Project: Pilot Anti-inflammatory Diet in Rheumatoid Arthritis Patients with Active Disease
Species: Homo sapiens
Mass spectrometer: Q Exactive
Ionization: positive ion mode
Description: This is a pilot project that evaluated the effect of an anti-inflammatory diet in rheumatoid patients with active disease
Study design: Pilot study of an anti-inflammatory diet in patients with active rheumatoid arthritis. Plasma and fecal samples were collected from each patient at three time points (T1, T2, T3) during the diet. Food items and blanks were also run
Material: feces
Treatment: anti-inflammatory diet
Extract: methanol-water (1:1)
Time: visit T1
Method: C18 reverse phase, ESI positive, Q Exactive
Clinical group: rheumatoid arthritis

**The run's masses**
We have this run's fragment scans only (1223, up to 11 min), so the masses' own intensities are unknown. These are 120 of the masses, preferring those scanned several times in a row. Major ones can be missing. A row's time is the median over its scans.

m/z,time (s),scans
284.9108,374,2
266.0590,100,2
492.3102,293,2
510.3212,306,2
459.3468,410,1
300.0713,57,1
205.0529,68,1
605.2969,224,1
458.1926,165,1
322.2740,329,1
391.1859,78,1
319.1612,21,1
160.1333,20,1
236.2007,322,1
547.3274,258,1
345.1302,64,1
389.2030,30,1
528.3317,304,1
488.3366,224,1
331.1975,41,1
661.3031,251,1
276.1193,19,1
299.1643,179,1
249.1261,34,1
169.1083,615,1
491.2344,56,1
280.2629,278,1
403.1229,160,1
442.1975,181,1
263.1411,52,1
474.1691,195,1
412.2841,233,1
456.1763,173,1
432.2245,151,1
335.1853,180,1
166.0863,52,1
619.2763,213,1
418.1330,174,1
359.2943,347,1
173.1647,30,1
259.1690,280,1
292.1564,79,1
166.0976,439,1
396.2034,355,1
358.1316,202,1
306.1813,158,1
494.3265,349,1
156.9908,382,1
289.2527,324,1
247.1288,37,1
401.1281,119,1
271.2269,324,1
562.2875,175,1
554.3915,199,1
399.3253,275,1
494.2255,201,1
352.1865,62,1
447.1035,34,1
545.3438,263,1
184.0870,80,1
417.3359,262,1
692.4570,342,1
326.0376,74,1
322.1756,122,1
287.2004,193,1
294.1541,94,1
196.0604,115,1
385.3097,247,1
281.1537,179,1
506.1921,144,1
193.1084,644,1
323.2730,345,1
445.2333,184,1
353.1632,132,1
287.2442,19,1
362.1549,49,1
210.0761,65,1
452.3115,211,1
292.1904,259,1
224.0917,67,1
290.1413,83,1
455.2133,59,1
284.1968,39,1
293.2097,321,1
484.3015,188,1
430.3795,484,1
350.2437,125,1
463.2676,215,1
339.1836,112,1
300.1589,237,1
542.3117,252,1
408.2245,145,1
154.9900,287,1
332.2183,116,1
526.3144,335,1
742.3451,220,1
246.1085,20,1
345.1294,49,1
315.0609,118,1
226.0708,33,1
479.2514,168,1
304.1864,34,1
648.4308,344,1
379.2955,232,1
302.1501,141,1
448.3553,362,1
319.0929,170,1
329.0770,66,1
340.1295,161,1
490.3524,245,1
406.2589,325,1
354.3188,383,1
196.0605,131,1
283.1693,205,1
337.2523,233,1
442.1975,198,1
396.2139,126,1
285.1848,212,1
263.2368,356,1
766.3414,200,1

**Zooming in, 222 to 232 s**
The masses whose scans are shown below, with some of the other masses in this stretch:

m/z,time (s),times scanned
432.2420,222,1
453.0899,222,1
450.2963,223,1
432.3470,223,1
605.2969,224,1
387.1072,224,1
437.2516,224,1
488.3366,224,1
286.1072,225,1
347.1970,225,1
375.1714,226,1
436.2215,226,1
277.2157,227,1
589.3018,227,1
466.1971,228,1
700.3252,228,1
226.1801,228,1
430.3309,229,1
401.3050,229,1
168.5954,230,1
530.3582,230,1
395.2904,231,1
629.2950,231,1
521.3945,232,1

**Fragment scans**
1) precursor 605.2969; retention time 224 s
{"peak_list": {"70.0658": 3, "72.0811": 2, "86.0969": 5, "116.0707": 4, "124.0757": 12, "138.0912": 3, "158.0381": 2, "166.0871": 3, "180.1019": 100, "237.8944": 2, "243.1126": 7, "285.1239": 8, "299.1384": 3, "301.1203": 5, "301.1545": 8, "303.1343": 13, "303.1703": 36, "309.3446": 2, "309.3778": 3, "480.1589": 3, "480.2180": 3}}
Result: Likely formula C33H40N4O7 ([M+H]+, ion C33H41N4O7+).
Peak assignments: m/z 86.0969 C5H12N+; m/z 124.0757 C7H10NO+; m/z 180.1019 C10H14NO2+; m/z 243.1126 C14H15N2O2+; m/z 285.1239 C16H17N2O3+; m/z 301.1545 C17H21N2O3+; m/z 303.1343 C16H19N2O4+; m/z 303.1703 C17H23N2O3+

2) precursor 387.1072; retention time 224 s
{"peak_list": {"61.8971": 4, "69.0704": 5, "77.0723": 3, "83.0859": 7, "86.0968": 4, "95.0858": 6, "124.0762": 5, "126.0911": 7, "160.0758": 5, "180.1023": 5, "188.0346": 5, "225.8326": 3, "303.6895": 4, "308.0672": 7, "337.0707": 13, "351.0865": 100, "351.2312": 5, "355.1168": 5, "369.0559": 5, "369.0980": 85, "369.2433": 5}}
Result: Likely formula C20H18O8 ([M+H]+, ion C20H19O8+).
Chance of each structure for C20H18O8 [M+H]+: Diferulic acid, COc1cc(C=CC(=O)O)cc(-c2cc(C=CC(=O)O)cc(OC)c2O)c1O, p=0.21; versicolorone, CC(=O)CCC(CO)c1c(O)cc2c(c1O)C(=O)c1c(O)cc(O)cc1C2=O, p=0.03; CC(=O)CCCC(O)c1c(O)cc2c(c1O)C(=O)c1c(O)cc(O)cc1C2=O, p=0.03; not listed, p=0.73
Peak assignments: m/z 69.0704 C5H9+; m/z 83.0859 C6H11+; m/z 95.0858 C7H11+; m/z 337.0707 C19H13O6+; m/z 351.0865 C20H15O6+ (2 H2O lost); m/z 369.0980 C20H17O7+ (H2O lost)

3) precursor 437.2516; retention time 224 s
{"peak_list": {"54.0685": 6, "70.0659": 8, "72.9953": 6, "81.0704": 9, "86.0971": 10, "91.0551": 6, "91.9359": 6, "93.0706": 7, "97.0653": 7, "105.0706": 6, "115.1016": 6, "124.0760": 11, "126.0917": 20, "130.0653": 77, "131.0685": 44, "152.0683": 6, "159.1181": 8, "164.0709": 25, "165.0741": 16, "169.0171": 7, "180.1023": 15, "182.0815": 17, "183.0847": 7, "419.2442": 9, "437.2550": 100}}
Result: Fragments with one fitting formula: 130.0653 C9H8N+, 126.0917 C7H12NO+, 124.0760 C7H10NO+, 105.0706 C8H9+, 97.0653 C6H9O+, 93.0706 C7H9+, 86.0971 C5H12N+, 81.0704 C6H9+. Often a marker: 130.0653 (indole methylene); isomers are possible. No confident formula. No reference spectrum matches.

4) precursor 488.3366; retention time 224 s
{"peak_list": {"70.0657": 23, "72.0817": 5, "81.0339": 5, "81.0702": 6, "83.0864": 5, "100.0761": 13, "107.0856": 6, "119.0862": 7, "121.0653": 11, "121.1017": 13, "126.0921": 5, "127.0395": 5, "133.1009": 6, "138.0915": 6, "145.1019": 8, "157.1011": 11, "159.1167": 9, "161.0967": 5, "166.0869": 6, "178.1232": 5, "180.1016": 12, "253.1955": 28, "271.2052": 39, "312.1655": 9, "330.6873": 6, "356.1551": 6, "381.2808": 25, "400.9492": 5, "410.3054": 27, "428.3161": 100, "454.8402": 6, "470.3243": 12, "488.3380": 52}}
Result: Ion formula C29H46NO5+; adduct and structure open.
Peak assignments: m/z 70.0657 C4H8N+; m/z 72.0817 C4H10N+; m/z 81.0339 C5H5O+; m/z 81.0702 C6H9+; m/z 83.0864 C6H11+; m/z 100.0761 C5H10NO+; m/z 107.0856 C8H11+; m/z 119.0862 C9H11+; m/z 121.0653 C8H9O+; m/z 121.1017 C9H13+; m/z 126.0921 C7H12NO+; m/z 127.0395 C6H7O3+; m/z 133.1009 C10H13+; m/z 138.0915 C8H12NO+; m/z 145.1019 C11H13+; m/z 157.1011 C12H13+; m/z 159.1167 C12H15+; m/z 161.0967 C11H13O+; m/z 166.0869 C9H12NO2+; m/z 178.1232 C11H16NO+; m/z 180.1016 C10H14NO2+; m/z 253.1955 C19H25+; m/z 271.2052 C19H27O+; m/z 381.2808 C26H37O2+ (C3H9NO3 lost); m/z 410.3054 C27H40NO2+ (C2H6O3 lost); m/z 428.3161 C27H42NO3+ (C2H4O2 lost); m/z 488.3380 precursor

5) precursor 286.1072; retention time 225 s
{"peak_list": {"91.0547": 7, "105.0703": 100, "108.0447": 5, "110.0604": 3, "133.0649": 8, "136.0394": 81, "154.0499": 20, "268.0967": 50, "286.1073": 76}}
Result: [M+H]+ of C16H15NO4; best candidate, uncertain: 2-hydroxy-5-(3-phenylpropanoylamino)benzoic acid, O=C(CCc1ccccc1)Nc1ccc(O)c(C(=O)O)c1.
Chance of each structure for C16H15NO4 [M+H]+: 2-hydroxy-5-(3-phenylpropanoylamino)benzoic acid, O=C(CCc1ccccc1)Nc1ccc(O)c(C(=O)O)c1, p=0.68; not listed, p=0.32
Peak assignments: m/z 91.0547 C7H7+ (C9H9NO4 lost); m/z 105.0703 C8H9+ (C8H7NO4 lost); m/z 108.0447 C6H6NO+ (C10H10O3 lost); m/z 133.0649 C9H9O+ (C7H7NO3 lost); m/z 136.0394 C7H6NO2+ (C9H10O2 lost); m/z 154.0499 C7H8NO3+ (C9H8O lost); m/z 268.0967 C16H14NO3+ (H2O lost); m/z 286.1073 precursor

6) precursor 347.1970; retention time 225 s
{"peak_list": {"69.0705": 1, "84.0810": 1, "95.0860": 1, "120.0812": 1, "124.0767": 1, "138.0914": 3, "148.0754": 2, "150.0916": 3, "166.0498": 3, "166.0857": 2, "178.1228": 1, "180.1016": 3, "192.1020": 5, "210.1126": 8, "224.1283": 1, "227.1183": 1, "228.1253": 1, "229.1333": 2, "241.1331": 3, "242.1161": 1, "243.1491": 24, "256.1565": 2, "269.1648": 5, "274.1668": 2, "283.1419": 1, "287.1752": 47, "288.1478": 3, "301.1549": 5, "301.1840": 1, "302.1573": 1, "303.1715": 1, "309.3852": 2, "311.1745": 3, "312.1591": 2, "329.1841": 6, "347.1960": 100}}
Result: Ion formula probably C19H27N2O4+.
Peak assignments: m/z 138.0914 C8H12NO+; m/z 148.0754 C9H10NO+ (C10H17NO3 lost); m/z 150.0916 C9H12NO+ (C10H15NO3 lost); m/z 166.0498 C8H8NO3+ (C11H19NO lost); m/z 180.1016 C10H14NO2+ (C9H13NO2 lost); m/z 192.1020 C11H14NO2+ (C8H13NO2 lost); m/z 210.1126 C11H16NO3+ (C8H11NO lost); m/z 229.1333 C14H17N2O+ (C5H10O3 lost); m/z 241.1331 C15H17N2O+ (C4H10O3 lost); m/z 243.1491 C15H19N2O+ (C4H8O3 lost); m/z 269.1648 C17H21N2O+ (C2H6O3 lost); m/z 287.1752 C17H23N2O2+ (C2H4O2 lost); m/z 301.1549 C17H21N2O3+ (C2H6O lost); m/z 347.1960 precursor

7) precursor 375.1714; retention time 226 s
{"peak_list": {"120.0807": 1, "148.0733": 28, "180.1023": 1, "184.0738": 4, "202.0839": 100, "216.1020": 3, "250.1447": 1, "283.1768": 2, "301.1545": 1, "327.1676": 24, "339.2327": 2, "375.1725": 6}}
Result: Precursor loses CH4S to 327.1676. Tentative formulas, best first: C18H28N2NaO3S+ 0.13. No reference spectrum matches.

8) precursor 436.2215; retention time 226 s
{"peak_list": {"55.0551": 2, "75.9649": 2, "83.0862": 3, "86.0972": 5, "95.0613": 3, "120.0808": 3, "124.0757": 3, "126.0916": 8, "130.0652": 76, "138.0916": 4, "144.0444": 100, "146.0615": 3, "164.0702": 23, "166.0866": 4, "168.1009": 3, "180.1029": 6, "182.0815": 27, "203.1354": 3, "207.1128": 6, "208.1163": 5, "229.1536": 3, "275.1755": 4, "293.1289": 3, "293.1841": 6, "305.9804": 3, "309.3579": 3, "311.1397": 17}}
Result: Ion formula probably C25H30N3O4+.
Peak assignments: m/z 86.0972 C5H12N+; m/z 126.0916 C7H12NO+; m/z 130.0652 C9H8N+; m/z 144.0444 C9H6NO+; m/z 164.0702 C9H10NO2+; m/z 180.1029 C10H14NO2+; m/z 182.0815 C9H12NO3+; m/z 207.1128 C11H15N2O2+; m/z 311.1397 C18H19N2O3+ (C7H11NO lost)

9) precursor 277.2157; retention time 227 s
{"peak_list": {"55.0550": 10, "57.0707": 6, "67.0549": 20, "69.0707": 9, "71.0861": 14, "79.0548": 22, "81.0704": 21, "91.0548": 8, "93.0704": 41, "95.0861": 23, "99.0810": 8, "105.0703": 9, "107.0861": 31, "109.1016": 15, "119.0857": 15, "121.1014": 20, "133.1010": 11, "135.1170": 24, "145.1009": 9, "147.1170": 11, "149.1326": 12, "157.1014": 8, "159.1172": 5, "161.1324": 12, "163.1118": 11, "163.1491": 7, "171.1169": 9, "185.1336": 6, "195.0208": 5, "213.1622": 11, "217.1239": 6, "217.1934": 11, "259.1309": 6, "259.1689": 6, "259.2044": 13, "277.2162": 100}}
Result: Ion formula C18H29O2+; adduct and structure open.
Peak assignments: m/z 55.0550 C4H7+; m/z 57.0707 C4H9+; m/z 67.0549 C5H7+; m/z 69.0707 C5H9+; m/z 71.0861 C5H11+; m/z 79.0548 C6H7+ (C12H22O2 lost); m/z 81.0704 C6H9+ (C12H20O2 lost); m/z 91.0548 C7H7+ (C11H22O2 lost); m/z 93.0704 C7H9+ (C11H20O2 lost); m/z 95.0861 C7H11+ (C11H18O2 lost); m/z 99.0810 C6H11O+ (C12H18O lost); m/z 105.0703 C8H9+ (C10H20O2 lost); m/z 107.0861 C8H11+ (C10H18O2 lost); m/z 109.1016 C8H13+ (C10H16O2 lost); m/z 119.0857 C9H11+ (C9H18O2 lost); m/z 121.1014 C9H13+ (C9H16O2 lost); m/z 133.1010 C10H13+ (C8H16O2 lost); m/z 135.1170 C10H15+ (C8H14O2 lost); m/z 145.1009 C11H13+ (C7H16O2 lost); m/z 147.1170 C11H15+ (C7H14O2 lost); m/z 149.1326 C11H17+ (C7H12O2 lost); m/z 159.1172 C12H15+ (C6H14O2 lost); m/z 161.1324 C12H17+ (C6H12O2 lost); m/z 163.1118 C11H15O+ (C7H14O lost); m/z 163.1491 C12H19+ (C6H10O2 lost); m/z 277.2162 precursor

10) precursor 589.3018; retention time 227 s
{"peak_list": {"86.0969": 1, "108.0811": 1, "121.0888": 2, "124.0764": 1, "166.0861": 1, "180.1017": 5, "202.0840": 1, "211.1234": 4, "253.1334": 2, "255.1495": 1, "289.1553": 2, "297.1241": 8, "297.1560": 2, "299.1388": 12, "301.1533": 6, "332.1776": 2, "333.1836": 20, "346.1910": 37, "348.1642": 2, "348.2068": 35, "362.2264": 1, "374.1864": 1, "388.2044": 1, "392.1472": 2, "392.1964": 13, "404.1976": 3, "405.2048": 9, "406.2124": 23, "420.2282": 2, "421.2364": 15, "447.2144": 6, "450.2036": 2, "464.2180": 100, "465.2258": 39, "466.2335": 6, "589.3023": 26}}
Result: Likely formula C33H40N4O6 ([M+H]+, ion C33H41N4O6+).
Chance of each structure for C33H40N4O6 [M+H]+: CC=C1C(=CC2=NC(=Cc3[nH]c(CC4NC(=O)C(CC)=C4C)c(C)c3CCC(=O)O)C(CCC(=O)O)=C2C)NC(=O)C1C (in silico), p=0.10; not listed, p=0.90
Peak assignments: m/z 180.1017 C10H14NO2+; m/z 297.1241 C17H17N2O3+; m/z 299.1388 C17H19N2O3+; m/z 333.1836 C21H23N3O+•; m/z 346.1910 C22H24N3O+; m/z 348.2068 C22H26N3O+; m/z 392.1964 C23H26N3O3+ (C10H15NO3 lost); m/z 406.2124 C24H28N3O3+ (C9H13NO3 lost); m/z 464.2180 C26H30N3O5+ (C7H11NO lost); m/z 465.2258 C26H31N3O5+•; m/z 466.2335 C26H32N3O5+ (C7H9NO lost); m/z 589.3023 precursor

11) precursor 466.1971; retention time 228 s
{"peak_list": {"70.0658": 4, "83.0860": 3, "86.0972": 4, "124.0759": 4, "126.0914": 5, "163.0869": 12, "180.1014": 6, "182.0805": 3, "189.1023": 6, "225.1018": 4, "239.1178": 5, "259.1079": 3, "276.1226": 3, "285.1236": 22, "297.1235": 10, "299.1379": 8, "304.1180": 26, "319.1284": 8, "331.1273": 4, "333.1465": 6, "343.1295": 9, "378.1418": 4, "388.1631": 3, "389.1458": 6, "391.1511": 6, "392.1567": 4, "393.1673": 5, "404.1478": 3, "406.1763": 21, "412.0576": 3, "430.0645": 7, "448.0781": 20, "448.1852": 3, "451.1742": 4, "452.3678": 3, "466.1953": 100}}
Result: Likely formula C25H27N3O6 ([M+H]+, ion C25H28N3O6+).
Chance of each structure for C25H27N3O6 [M+H]+: Uroerythrin, C=CC1=C(C)C(=O)N=C1C=c1[nH]c(=Cc2[nH]c(O)c(C)c2CCC(=O)O)c(CCC(=O)O)c1C, p=0.21; C=CC1=C(C)C(=Cc2[nH]c(C=C3NC(=O)C(C)=C3CCC(=O)O)c(CCC(=O)O)c2C)NC1=O, p=0.19; not listed, p=0.60
Peak assignments: m/z 70.0658 C4H8N+; m/z 83.0860 C6H11+; m/z 86.0972 C5H12N+; m/z 124.0759 C7H10NO+; m/z 126.0914 C7H12NO+; m/z 163.0869 C9H11N2O+; m/z 180.1014 C10H14NO2+; m/z 182.0805 C9H12NO3+; m/z 189.1023 C11H13N2O+; m/z 225.1018 C14H13N2O+; m/z 239.1178 C15H15N2O+; m/z 259.1079 C14H15N2O3+; m/z 276.1226 C15H18NO4+ (C10H10N2O2 lost); m/z 285.1236 C16H17N2O3+ (C9H11NO3 lost); m/z 297.1235 C17H17N2O3+ (C8H11NO3 lost); m/z 299.1379 C14H21NO6+•; m/z 304.1180 C16H18NO5+ (C9H10N2O lost); m/z 319.1284 C16H19N2O5+ (C9H9NO lost); m/z 333.1465 C20H19N3O2+•; m/z 343.1295 C18H19N2O5+ (C7H9NO lost); m/z 388.1631 C20H24N2O6+•; m/z 406.1763 C23H24N3O4+ (C2H4O2 lost); m/z 451.1742 C24H25N3O6+•; m/z 466.1953 precursor

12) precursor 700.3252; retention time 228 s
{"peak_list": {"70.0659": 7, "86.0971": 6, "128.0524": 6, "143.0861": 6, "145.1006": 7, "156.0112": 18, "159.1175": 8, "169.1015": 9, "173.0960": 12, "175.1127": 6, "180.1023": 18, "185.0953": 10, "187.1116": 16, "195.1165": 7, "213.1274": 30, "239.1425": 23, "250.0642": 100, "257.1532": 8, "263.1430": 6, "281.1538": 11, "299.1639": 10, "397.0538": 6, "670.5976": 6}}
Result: Fragments with one fitting formula: 169.1015 C13H13+, 159.1175 C12H15+, 143.0861 C11H11+, 86.0971 C5H12N+. No confident formula. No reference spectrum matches.

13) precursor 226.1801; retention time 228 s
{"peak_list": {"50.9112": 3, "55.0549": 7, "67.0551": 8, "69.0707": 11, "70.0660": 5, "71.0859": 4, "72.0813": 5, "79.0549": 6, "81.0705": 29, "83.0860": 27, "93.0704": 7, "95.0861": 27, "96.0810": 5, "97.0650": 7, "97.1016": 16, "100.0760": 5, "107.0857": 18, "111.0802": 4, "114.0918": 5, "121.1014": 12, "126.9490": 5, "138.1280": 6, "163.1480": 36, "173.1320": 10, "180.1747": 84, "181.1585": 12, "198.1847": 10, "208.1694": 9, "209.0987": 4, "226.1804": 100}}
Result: Ion formula C13H24NO2+; adduct and structure open.
Peak assignments: m/z 55.0549 C4H7+ (C9H17NO2 lost); m/z 67.0551 C5H7+ (C8H17NO2 lost); m/z 69.0707 C5H9+ (C8H15NO2 lost); m/z 70.0660 C4H8N+ (C9H16O2 lost); m/z 71.0859 C5H11+ (C8H13NO2 lost); m/z 72.0813 C4H10N+ (C9H14O2 lost); m/z 79.0549 C6H7+ (C7H17NO2 lost); m/z 81.0705 C6H9+ (C7H15NO2 lost); m/z 83.0860 C6H11+ (C7H13NO2 lost); m/z 93.0704 C7H9+ (C6H15NO2 lost); m/z 95.0861 C7H11+ (C6H13NO2 lost); m/z 96.0810 C6H10N+ (C7H14O2 lost); m/z 97.0650 C6H9O+ (C7H15NO lost); m/z 97.1016 C7H13+ (C6H11NO2 lost); m/z 100.0760 C5H10NO+ (C8H14O lost); m/z 107.0857 C8H11+ (C5H13NO2 lost); m/z 111.0802 C7H11O+ (C6H13NO lost); m/z 114.0918 C6H12NO+ (C7H12O lost); m/z 121.1014 C9H13+ (C4H11NO2 lost); m/z 138.1280 C9H16N+ (C4H8O2 lost); m/z 163.1480 C12H19+ (CH5NO2 lost); m/z 173.1320 C13H17+ (2 H2O + NH3 lost); m/z 180.1747 C12H22N+ (CH2O2 lost); m/z 181.1585 C12H21O+ (CH3NO lost); m/z 198.1847 C12H24NO+ (CO lost); m/z 208.1694 C13H22NO+ (H2O lost); m/z 226.1804 precursor

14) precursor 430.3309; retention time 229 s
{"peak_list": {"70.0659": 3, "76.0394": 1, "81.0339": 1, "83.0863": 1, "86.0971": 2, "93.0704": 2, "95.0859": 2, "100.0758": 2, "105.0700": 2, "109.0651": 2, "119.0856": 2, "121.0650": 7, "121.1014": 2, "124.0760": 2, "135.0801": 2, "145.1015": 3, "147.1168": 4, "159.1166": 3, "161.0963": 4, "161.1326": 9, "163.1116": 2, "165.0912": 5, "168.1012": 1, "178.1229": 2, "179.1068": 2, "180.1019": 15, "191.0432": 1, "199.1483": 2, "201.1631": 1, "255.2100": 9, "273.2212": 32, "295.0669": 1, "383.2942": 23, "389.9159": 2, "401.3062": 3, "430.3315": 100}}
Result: Likely formula C27H43NO3 ([M+H]+, ion C27H44NO3+).
Peak assignments: m/z 70.0659 C4H8N+; m/z 76.0394 C2H6NO2+; m/z 83.0863 C6H11+; m/z 86.0971 C5H12N+; m/z 93.0704 C7H9+; m/z 95.0859 C7H11+; m/z 100.0758 C5H10NO+; m/z 105.0700 C8H9+; m/z 109.0651 C7H9O+; m/z 119.0856 C9H11+; m/z 121.0650 C8H9O+; m/z 121.1014 C9H13+; m/z 124.0760 C7H10NO+; m/z 135.0801 C9H11O+; m/z 145.1015 C11H13+; m/z 147.1168 C11H15+; m/z 159.1166 C12H15+; m/z 161.0963 C11H13O+; m/z 161.1326 C12H17+; m/z 163.1116 C11H15O+; m/z 165.0912 C10H13O2+; m/z 168.1012 C9H14NO2+; m/z 178.1229 C11H16NO+; m/z 179.1068 C11H15O2+; m/z 180.1019 C10H14NO2+; m/z 199.1483 C15H19+; m/z 273.2212 C19H29O+ (C8H15NO2 lost); m/z 383.2942 C26H39O2+ (CH5NO lost); m/z 401.3062 C26H41O3+ (CH3N lost); m/z 430.3315 precursor

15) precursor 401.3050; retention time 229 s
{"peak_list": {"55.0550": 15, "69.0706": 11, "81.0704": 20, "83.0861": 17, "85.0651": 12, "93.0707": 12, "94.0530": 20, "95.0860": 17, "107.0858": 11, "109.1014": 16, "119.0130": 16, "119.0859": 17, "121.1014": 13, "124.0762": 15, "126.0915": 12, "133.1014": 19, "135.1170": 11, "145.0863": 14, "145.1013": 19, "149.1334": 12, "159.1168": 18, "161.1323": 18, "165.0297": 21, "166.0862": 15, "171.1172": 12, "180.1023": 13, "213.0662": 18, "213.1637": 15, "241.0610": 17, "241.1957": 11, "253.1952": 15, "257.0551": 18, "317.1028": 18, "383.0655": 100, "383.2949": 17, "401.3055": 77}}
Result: Ion formula C26H41O3+; adduct and structure open.
Chance of each structure for C26H40O3 [M+H]+: Inecalcitol, CC(CC#CC(C)(C)O)C1CCC2C(=CC=C3CC(O)CC(O)C3)CCCC21C, p=0.26; not listed, p=0.74
Peak assignments: m/z 55.0550 C4H7+; m/z 69.0706 C5H9+; m/z 81.0704 C6H9+; m/z 83.0861 C6H11+; m/z 85.0651 C5H9O+; m/z 93.0707 C7H9+; m/z 95.0860 C7H11+; m/z 107.0858 C8H11+; m/z 109.1014 C8H13+; m/z 119.0859 C9H11+; m/z 121.1014 C9H13+; m/z 133.1014 C10H13+; m/z 135.1170 C10H15+; m/z 145.0863 C7H13O3+; m/z 145.1013 C11H13+; m/z 149.1334 C11H17+; m/z 159.1168 C12H15+; m/z 161.1323 C12H17+; m/z 171.1172 C13H15+; m/z 213.1637 C16H21+ (C10H20O3 lost); m/z 241.1957 C18H25+ (C8H16O3 lost); m/z 253.1952 C19H25+ (C7H16O3 lost); m/z 383.2949 C26H39O2+ (H2O lost); m/z 401.3055 precursor

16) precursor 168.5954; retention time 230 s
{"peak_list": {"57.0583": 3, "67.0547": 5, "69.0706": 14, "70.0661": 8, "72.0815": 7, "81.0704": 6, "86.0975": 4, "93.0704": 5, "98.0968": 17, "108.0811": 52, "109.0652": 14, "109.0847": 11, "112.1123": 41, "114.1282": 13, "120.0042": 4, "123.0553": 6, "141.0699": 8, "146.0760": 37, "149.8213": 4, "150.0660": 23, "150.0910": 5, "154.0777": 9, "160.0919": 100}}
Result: No confident formula. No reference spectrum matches.

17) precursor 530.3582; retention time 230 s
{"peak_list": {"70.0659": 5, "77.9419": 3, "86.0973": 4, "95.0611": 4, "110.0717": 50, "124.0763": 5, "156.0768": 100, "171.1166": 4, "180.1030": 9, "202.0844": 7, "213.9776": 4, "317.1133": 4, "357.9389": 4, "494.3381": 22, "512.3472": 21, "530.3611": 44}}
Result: Neutral formula C30H47N3O5 ([M+H]+); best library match His-CDCA, SMILES C(CC(=O)NC(Cc1c[nH]cn1)C(=O)O)C(C)C1CCC2C3C(O)CC4CC(O)CCC4(C)C3CCC12C. Ambiguous: His-HDCA (CC(CCC(=O)NC(Cc1c[nH]cn1)C(=O)O)C1CCC2C3CC(O)C4CC(O)CCC4(C)C3CCC12C) fits too.
Peak assignments: m/z 95.0611 C5H7N2+; m/z 110.0717 C5H8N3+; m/z 156.0768 C6H10N3O2+; m/z 494.3381 C30H44N3O3+ (2 H2O lost); m/z 512.3472 C30H46N3O4+ (H2O lost); m/z 530.3611 precursor

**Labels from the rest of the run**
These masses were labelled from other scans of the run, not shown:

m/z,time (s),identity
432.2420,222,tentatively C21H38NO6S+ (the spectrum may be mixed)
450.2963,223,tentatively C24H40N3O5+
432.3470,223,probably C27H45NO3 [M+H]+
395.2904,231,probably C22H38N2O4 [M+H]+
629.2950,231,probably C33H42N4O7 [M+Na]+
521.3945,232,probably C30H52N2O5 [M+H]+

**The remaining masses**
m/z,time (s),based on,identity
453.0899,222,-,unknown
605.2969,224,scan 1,probably C33H40N4O7 [M+H]+
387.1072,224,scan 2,probably C20H18O8 [M+H]+
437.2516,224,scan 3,unknown
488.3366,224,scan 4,C29H46NO5+
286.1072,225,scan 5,"tentatively 2-hydroxy-5-(3-phenylpropanoylamino)benzoic acid, C16H15NO4 [M+H]+"
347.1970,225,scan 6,tentatively C19H27N2O4+
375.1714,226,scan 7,unknown
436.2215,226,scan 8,tentatively C25H30N3O4+
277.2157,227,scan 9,C18H29O2+
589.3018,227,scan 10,probably C33H40N4O6 [M+H]+
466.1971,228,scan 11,probably C25H27N3O6 [M+H]+
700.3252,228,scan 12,unknown
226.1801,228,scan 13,C13H24NO2+
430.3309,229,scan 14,probably C27H43NO3 [M+H]+
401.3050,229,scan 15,C26H41O3+
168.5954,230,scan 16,unknown
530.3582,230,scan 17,"putatively His-CDCA or an isomer, C30H47N3O5 [M+H]+"